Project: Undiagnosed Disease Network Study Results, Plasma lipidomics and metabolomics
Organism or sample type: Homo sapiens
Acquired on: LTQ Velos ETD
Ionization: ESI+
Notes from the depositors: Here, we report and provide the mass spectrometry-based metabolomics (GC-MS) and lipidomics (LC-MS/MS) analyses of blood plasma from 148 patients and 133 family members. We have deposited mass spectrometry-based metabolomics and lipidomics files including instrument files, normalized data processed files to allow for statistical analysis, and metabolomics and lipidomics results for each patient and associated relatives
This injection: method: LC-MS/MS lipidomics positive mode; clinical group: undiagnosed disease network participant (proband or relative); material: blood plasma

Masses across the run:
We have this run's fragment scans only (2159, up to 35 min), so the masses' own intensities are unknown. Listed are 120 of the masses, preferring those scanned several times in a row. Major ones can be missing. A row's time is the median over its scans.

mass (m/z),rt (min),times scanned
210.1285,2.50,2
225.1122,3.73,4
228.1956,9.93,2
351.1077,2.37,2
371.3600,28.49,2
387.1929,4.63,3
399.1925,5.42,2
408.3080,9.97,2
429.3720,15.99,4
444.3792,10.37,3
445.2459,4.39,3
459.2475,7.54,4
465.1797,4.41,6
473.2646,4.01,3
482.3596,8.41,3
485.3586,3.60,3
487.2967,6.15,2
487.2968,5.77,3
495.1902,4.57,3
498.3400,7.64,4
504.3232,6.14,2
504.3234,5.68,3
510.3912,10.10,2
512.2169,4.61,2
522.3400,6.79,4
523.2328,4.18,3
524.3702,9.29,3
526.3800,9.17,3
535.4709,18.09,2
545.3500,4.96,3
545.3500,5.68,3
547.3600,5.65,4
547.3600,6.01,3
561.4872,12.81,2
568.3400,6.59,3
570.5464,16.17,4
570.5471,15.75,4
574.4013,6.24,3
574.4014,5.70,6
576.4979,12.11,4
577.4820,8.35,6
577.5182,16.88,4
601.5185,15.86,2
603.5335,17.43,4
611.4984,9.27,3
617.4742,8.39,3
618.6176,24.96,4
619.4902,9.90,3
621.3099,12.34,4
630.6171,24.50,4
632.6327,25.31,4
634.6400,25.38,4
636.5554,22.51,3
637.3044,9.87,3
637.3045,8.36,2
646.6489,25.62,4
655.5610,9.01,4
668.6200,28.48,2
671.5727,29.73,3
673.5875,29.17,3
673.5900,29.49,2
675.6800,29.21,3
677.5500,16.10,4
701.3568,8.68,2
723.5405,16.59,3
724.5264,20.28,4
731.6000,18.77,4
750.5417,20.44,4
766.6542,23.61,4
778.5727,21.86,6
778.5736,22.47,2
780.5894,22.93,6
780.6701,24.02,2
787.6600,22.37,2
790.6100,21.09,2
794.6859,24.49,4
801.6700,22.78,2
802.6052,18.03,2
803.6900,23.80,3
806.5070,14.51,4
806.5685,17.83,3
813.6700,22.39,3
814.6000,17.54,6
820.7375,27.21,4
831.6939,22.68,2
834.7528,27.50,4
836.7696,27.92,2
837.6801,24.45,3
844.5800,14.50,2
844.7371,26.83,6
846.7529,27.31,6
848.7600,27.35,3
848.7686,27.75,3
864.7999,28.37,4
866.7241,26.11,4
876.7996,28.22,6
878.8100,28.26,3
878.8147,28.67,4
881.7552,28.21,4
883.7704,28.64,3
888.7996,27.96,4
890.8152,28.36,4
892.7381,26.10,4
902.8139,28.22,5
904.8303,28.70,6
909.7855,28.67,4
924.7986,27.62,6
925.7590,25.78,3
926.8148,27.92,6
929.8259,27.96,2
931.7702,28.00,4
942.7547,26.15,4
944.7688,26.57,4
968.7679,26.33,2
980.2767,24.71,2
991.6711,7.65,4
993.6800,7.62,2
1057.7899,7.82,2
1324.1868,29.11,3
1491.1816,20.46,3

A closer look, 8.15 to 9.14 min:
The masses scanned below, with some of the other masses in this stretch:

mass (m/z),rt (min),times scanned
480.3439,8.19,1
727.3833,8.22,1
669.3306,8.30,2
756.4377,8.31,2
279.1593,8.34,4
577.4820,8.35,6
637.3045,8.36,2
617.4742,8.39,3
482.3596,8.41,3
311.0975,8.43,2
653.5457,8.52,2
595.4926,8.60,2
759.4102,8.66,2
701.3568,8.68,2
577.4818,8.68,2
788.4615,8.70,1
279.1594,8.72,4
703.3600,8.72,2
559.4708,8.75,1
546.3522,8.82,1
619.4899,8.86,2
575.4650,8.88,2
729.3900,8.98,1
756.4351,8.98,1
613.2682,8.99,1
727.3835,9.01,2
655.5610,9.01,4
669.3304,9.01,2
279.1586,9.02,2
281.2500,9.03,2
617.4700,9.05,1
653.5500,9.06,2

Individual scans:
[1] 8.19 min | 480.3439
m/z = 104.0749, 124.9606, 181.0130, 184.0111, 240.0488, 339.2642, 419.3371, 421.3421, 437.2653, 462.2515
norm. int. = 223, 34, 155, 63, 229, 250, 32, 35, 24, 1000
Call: Ion formula C24H51NO6P+; adduct and structure open. A better scan would help confirm this.

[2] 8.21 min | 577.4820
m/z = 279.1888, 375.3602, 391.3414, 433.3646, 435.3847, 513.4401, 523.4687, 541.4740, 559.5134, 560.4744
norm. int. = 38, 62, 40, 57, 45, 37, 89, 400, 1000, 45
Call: Ion formula C36H65O5+; adduct and structure open. A better scan would help confirm this. Much of the strong signal is not assigned to this ion.

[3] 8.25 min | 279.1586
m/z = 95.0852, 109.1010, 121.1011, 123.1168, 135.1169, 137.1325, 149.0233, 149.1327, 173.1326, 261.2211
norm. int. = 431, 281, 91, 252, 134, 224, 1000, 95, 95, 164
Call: C16H23O4+; most likely C16H22O4 as [M+H]+. No structure assigned. Class: Benzene and substituted derivatives.
Annotated peaks: m/z 173.1326 C13H17+ | m/z 149.1327 C11H17+ | m/z 149.0233 C8H5O3+ | m/z 137.1325 C10H17+ | m/z 135.1169 C10H15+ | m/z 123.1168 C9H15+ | m/z 121.1011 C9H13+ | m/z 109.1010 C8H13+ | m/z 95.0852 C7H11+

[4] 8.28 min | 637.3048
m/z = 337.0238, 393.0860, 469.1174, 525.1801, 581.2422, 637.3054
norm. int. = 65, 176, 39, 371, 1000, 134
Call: Formula candidates: C29H49O15+ 0.81. Top candidate: [M+H]+ of C29H48O15. If C29H49O15+: assigned product ions: 581.2422 C25H41O15+, 525.1801 C21H33O15+, 393.0860 C11H21O15+. Neutral losses: C4H8 to 581.2422.

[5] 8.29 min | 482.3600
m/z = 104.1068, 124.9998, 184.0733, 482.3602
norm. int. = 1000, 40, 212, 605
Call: Probably LPC O-16:0, C24H52NO6P, as [M+H]+.
Annotated peaks: m/z 482.3602 precursor | m/z 184.0733 C5H15NO4P+ | m/z 124.9998 C2H6O4P+ | m/z 104.1068 C5H14NO+

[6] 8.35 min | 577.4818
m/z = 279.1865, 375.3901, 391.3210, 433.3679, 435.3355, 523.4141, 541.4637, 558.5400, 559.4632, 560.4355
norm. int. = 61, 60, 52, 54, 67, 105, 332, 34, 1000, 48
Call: Best ion formula, uncertain: C36H65O5+.

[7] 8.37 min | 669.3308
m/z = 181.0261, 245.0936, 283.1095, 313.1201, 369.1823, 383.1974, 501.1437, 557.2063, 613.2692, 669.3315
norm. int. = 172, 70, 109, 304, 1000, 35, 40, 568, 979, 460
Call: Formula candidates: C41H46N2NaO5+ 0.11. Neutral losses: C4H8 to 613.2692.

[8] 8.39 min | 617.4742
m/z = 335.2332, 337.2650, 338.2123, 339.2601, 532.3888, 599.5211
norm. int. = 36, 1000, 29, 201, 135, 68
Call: Best ion formula, uncertain: C36H66NaO6+. A better scan would help confirm this.

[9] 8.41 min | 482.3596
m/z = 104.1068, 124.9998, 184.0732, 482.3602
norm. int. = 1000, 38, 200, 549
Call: Probably LPC O-16:0, C24H52NO6P, as [M+H]+.
Annotated peaks: m/z 482.3602 precursor | m/z 184.0732 C5H15NO4P+ | m/z 104.1068 C5H14NO+

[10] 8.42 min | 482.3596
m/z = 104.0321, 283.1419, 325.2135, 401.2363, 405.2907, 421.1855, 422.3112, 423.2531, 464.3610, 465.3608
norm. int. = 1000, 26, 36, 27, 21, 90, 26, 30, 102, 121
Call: Ion formula C24H53NO6P+; adduct and structure open. A better scan would help confirm this. Much of the strong signal is not assigned to this ion.

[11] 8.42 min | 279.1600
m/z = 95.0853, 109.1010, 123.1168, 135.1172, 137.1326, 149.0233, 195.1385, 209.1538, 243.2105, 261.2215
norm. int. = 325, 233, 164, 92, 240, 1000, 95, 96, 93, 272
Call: C16H23O4+; most likely C16H22O4 as [M+H]+. No structure assigned.
Annotated peaks: m/z 209.1538 C13H21O2+ | m/z 195.1385 C12H19O2+ | m/z 149.0233 C8H5O3+ | m/z 137.1326 C10H17+ | m/z 135.1172 C10H15+ | m/z 123.1168 C9H15+ | m/z 109.1010 C8H13+ | m/z 95.0853 C7H11+

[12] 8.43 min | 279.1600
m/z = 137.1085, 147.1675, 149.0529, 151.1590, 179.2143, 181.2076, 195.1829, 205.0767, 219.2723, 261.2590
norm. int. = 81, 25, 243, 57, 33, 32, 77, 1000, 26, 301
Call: Ion formula C16H23O4+; adduct and structure open. A better scan would help confirm this. Much of the strong signal is not assigned to this ion.

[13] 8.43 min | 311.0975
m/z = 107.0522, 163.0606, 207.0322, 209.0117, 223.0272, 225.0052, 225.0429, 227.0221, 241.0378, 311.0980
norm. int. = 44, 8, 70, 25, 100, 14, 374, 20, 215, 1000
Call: Likely siloxane background ion.

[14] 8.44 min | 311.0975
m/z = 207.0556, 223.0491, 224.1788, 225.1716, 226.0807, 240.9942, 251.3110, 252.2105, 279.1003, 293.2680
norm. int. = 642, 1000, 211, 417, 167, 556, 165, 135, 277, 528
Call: Likely siloxane background ion. A better scan would help confirm this.

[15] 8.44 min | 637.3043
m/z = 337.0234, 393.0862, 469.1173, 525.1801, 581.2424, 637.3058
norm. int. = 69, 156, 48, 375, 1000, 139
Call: Formula candidates: C29H49O15+ 0.46. Neutral losses: C4H8 to 581.2424.

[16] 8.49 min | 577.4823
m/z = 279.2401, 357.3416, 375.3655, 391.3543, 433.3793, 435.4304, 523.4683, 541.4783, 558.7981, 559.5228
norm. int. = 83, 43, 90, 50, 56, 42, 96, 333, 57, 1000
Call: Ion formula C36H65O5+; adduct and structure open. A better scan would help confirm this. Much of the strong signal is not assigned to this ion.

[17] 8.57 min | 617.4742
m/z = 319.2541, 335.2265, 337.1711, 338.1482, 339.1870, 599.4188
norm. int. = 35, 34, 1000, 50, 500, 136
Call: Best ion formula, uncertain: C36H66NaO6+. A better scan would help confirm this.

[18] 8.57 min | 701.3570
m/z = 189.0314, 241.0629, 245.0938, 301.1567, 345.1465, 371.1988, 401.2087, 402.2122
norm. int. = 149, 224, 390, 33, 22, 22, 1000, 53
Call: Best ion formula, uncertain: C35H59O10P2+.
Annotated peaks: m/z 401.2087 C20H34O6P+ | m/z 245.0938 C11H18O4P+ | m/z 241.0629 C11H14O4P+ | m/z 189.0314 C7H10O4P+

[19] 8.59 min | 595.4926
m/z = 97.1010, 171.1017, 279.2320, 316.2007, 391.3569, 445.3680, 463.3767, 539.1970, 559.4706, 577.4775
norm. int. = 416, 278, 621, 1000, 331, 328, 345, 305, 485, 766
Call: Best ion formula, uncertain: C36H67O6+. Another ion of the same compound would help confirm this.
Annotated peaks: m/z 559.4706 C36H63O4+ | m/z 463.3767 C29H51O4+ | m/z 391.3569 C26H47O2+ | m/z 279.2320 C18H31O2+ | m/z 171.1017 C9H15O3+ | m/z 97.1010 C7H13+

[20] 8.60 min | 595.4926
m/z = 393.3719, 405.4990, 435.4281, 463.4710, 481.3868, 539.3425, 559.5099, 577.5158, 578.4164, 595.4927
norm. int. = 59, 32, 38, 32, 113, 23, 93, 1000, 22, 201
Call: Best ion formula, uncertain: C36H67O6+. A better scan would help confirm this. Much of the strong signal is not assigned to this ion.

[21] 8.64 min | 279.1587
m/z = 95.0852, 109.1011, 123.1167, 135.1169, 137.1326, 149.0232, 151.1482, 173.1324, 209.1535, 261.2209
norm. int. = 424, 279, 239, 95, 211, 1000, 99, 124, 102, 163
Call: C16H23O4+; most likely C16H22O4 as [M+H]+. No structure assigned. A better scan would help confirm this.
Annotated peaks: m/z 209.1535 C13H21O2+ | m/z 173.1324 C13H17+ | m/z 151.1482 C11H19+ | m/z 149.0232 C8H5O3+ | m/z 137.1326 C10H17+ | m/z 135.1169 C10H15+ | m/z 123.1167 C9H15+ | m/z 109.1011 C8H13+ | m/z 95.0852 C7H11+
Possible structures for C16H22O4 [M+H]+ (probability): Dibutyl phthalate, CCCCOC(=O)c1ccccc1C(=O)OCCCC 0.07 | Diisobutyl phthalate, CC(C)COC(=O)c1ccccc1C(=O)OCC(C)C 0.04 | none of these 0.89

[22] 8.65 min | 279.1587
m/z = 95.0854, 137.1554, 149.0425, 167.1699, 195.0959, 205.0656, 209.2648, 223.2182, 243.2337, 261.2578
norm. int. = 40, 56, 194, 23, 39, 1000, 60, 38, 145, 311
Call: Ion formula C16H23O4+; adduct and structure open. A better scan would help confirm this. Much of the strong signal is not assigned to this ion.

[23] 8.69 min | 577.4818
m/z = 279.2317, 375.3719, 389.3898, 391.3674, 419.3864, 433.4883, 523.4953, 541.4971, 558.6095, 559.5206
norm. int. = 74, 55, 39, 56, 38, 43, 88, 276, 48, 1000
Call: Ion formula C36H65O5+; adduct and structure open. A better scan would help confirm this. Much of the strong signal is not assigned to this ion.

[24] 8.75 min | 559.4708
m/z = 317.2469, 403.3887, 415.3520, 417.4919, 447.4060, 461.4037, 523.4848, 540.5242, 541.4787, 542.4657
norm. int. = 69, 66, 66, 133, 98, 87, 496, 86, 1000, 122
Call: Best ion formula, uncertain: C36H63O4+. A better scan would help confirm this.

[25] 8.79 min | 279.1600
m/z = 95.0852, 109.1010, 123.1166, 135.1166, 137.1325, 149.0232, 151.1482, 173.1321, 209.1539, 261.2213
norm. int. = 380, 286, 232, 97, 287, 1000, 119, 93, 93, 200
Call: C16H23O4+; most likely C16H22O4 as [M+H]+. No structure assigned.
Annotated peaks: m/z 209.1539 C13H21O2+ | m/z 173.1321 C13H17+ | m/z 151.1482 C11H19+ | m/z 149.0232 C8H5O3+ | m/z 137.1325 C10H17+ | m/z 135.1166 C10H15+ | m/z 123.1166 C9H15+ | m/z 109.1010 C8H13+ | m/z 95.0852 C7H11+

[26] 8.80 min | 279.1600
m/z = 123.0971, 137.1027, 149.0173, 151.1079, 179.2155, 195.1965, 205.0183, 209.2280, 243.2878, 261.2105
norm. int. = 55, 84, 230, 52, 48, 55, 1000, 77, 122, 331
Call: Best ion formula, uncertain: C16H23O4+. A better scan would help confirm this. Much of the strong signal is not assigned to this ion.

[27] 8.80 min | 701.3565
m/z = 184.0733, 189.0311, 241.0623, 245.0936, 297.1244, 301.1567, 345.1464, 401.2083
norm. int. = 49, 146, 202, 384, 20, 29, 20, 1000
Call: Best ion formula, uncertain: C35H59O10P2+.
Annotated peaks: m/z 401.2083 C20H34O6P+ | m/z 245.0936 C11H18O4P+ | m/z 241.0623 C11H14O4P+ | m/z 189.0311 C7H10O4P+

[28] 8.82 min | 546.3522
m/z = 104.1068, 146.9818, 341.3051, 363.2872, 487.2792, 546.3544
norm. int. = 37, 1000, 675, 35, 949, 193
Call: Probably LPC 18:0, C26H54NO7P, as [M+Na]+.
Annotated peaks: m/z 546.3544 precursor | m/z 487.2792 C23H45NaO7P+ | m/z 341.3051 C21H41O3+ | m/z 146.9818 C2H5NaO4P+

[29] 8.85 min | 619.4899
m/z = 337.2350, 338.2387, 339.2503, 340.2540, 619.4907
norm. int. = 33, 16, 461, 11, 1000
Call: Best ion formula, uncertain: C36H68NaO6+.
Annotated peaks: m/z 619.4907 precursor | m/z 339.2503 C18H36NaO4+ | m/z 337.2350 C18H34NaO4+

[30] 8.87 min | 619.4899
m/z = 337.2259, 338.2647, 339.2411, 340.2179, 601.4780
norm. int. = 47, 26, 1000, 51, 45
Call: Best ion formula, uncertain: C36H68NaO6+. A better scan would help confirm this.

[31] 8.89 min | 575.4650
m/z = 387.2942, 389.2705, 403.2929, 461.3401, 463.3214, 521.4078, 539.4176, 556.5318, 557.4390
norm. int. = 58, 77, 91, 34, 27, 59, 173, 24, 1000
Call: Ion formula C36H63O5+; adduct and structure open. A better scan would help confirm this. Much of the strong signal is not assigned to this ion.

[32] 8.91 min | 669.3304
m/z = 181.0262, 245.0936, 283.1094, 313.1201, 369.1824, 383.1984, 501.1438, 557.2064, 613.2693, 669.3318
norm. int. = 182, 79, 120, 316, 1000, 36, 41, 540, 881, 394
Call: Formula candidates: C41H46N2NaO5+ 0.13. Neutral losses: C4H8 to 613.2693.

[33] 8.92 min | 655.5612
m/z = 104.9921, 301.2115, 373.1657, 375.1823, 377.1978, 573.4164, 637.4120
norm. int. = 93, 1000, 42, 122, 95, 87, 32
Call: Best ion formula, uncertain: C38H75N2O6+. A better scan would help confirm this.
Annotated peaks: m/z 301.2115 C15H29N2O4+

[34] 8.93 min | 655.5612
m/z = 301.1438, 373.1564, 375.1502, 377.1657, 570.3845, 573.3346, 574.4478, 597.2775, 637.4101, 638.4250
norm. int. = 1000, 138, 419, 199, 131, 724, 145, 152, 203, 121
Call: Best ion formula, uncertain: C38H75N2O6+. A better scan would help confirm this.

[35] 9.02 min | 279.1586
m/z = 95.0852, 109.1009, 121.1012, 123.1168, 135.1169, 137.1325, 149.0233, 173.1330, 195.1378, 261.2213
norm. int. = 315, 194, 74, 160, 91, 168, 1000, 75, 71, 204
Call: C16H23O4+; most likely C16H22O4 as [M+H]+. No structure assigned. Class: Benzene and substituted derivatives.
Annotated peaks: m/z 195.1378 C12H19O2+ | m/z 173.1330 C13H17+ | m/z 149.0233 C8H5O3+ | m/z 137.1325 C10H17+ | m/z 135.1169 C10H15+ | m/z 123.1168 C9H15+ | m/z 121.1012 C9H13+ | m/z 109.1009 C8H13+ | m/z 95.0852 C7H11+

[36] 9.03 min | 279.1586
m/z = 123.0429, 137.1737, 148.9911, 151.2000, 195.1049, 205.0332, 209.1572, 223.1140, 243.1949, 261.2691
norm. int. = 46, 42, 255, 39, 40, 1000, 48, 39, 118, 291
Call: Best ion formula, uncertain: C16H23O4+. A better scan would help confirm this. Much of the strong signal is not assigned to this ion.

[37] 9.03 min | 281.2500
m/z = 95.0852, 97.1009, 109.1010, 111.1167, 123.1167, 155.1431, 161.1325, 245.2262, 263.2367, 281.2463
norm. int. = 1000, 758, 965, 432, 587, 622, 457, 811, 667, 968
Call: Not annotated.

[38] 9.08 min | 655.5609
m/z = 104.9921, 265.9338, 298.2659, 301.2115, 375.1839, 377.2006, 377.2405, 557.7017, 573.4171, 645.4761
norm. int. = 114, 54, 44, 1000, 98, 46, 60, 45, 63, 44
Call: Best ion formula, uncertain: C38H75N2O6+. A better scan would help confirm this.
Annotated peaks: m/z 301.2115 C15H29N2O4+

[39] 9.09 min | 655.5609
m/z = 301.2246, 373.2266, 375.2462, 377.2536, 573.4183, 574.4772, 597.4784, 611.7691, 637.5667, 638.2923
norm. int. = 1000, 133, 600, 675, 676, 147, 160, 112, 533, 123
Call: Best ion formula, uncertain: C38H75N2O6+. A better scan would help confirm this.

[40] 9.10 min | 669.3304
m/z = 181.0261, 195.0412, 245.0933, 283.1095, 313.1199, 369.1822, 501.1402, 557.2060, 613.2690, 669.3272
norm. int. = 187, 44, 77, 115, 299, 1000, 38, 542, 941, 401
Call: Formula candidates: C41H46N2NaO5+ 0.15. Neutral losses: C4H8 to 613.2690.

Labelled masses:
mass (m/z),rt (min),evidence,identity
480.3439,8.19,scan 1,probably C24H51NO6P+
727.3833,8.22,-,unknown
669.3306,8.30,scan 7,unknown
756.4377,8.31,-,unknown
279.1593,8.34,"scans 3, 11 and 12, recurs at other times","probably C16H22O4 [M+H]+ (perhaps background, or a peak's tail)"
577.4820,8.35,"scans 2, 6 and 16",probably C36H65O5+ (the spectrum may be mixed)
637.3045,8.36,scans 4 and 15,unknown
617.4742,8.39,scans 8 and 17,tentatively C36H66NaO6+
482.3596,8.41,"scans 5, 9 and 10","likely LPC O-16:0, C24H52NO6P [M+H]+"
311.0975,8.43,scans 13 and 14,probably a siloxane background ion
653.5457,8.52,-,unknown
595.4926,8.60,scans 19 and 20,tentatively C36H67O6+
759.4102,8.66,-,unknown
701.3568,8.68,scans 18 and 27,tentatively C35H59O10P2+
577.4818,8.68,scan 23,probably C36H65O5+ (the spectrum may be mixed)
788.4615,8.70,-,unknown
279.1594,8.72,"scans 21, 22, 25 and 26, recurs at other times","probably C16H22O4 [M+H]+ (perhaps background, or a peak's tail)"
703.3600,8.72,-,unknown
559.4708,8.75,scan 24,tentatively C36H63O4+
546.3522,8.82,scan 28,"likely LPC 18:0, C26H54NO7P [M+Na]+"
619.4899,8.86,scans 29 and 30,tentatively C36H68NaO6+
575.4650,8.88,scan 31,probably C36H63O5+ (the spectrum may be mixed)
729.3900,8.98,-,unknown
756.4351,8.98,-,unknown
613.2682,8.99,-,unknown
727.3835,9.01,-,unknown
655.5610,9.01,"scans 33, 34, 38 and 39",tentatively C38H75N2O6+
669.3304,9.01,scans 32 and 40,unknown
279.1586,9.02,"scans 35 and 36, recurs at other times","probably C16H22O4 [M+H]+ (perhaps background, or a peak's tail)"
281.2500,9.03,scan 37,unknown
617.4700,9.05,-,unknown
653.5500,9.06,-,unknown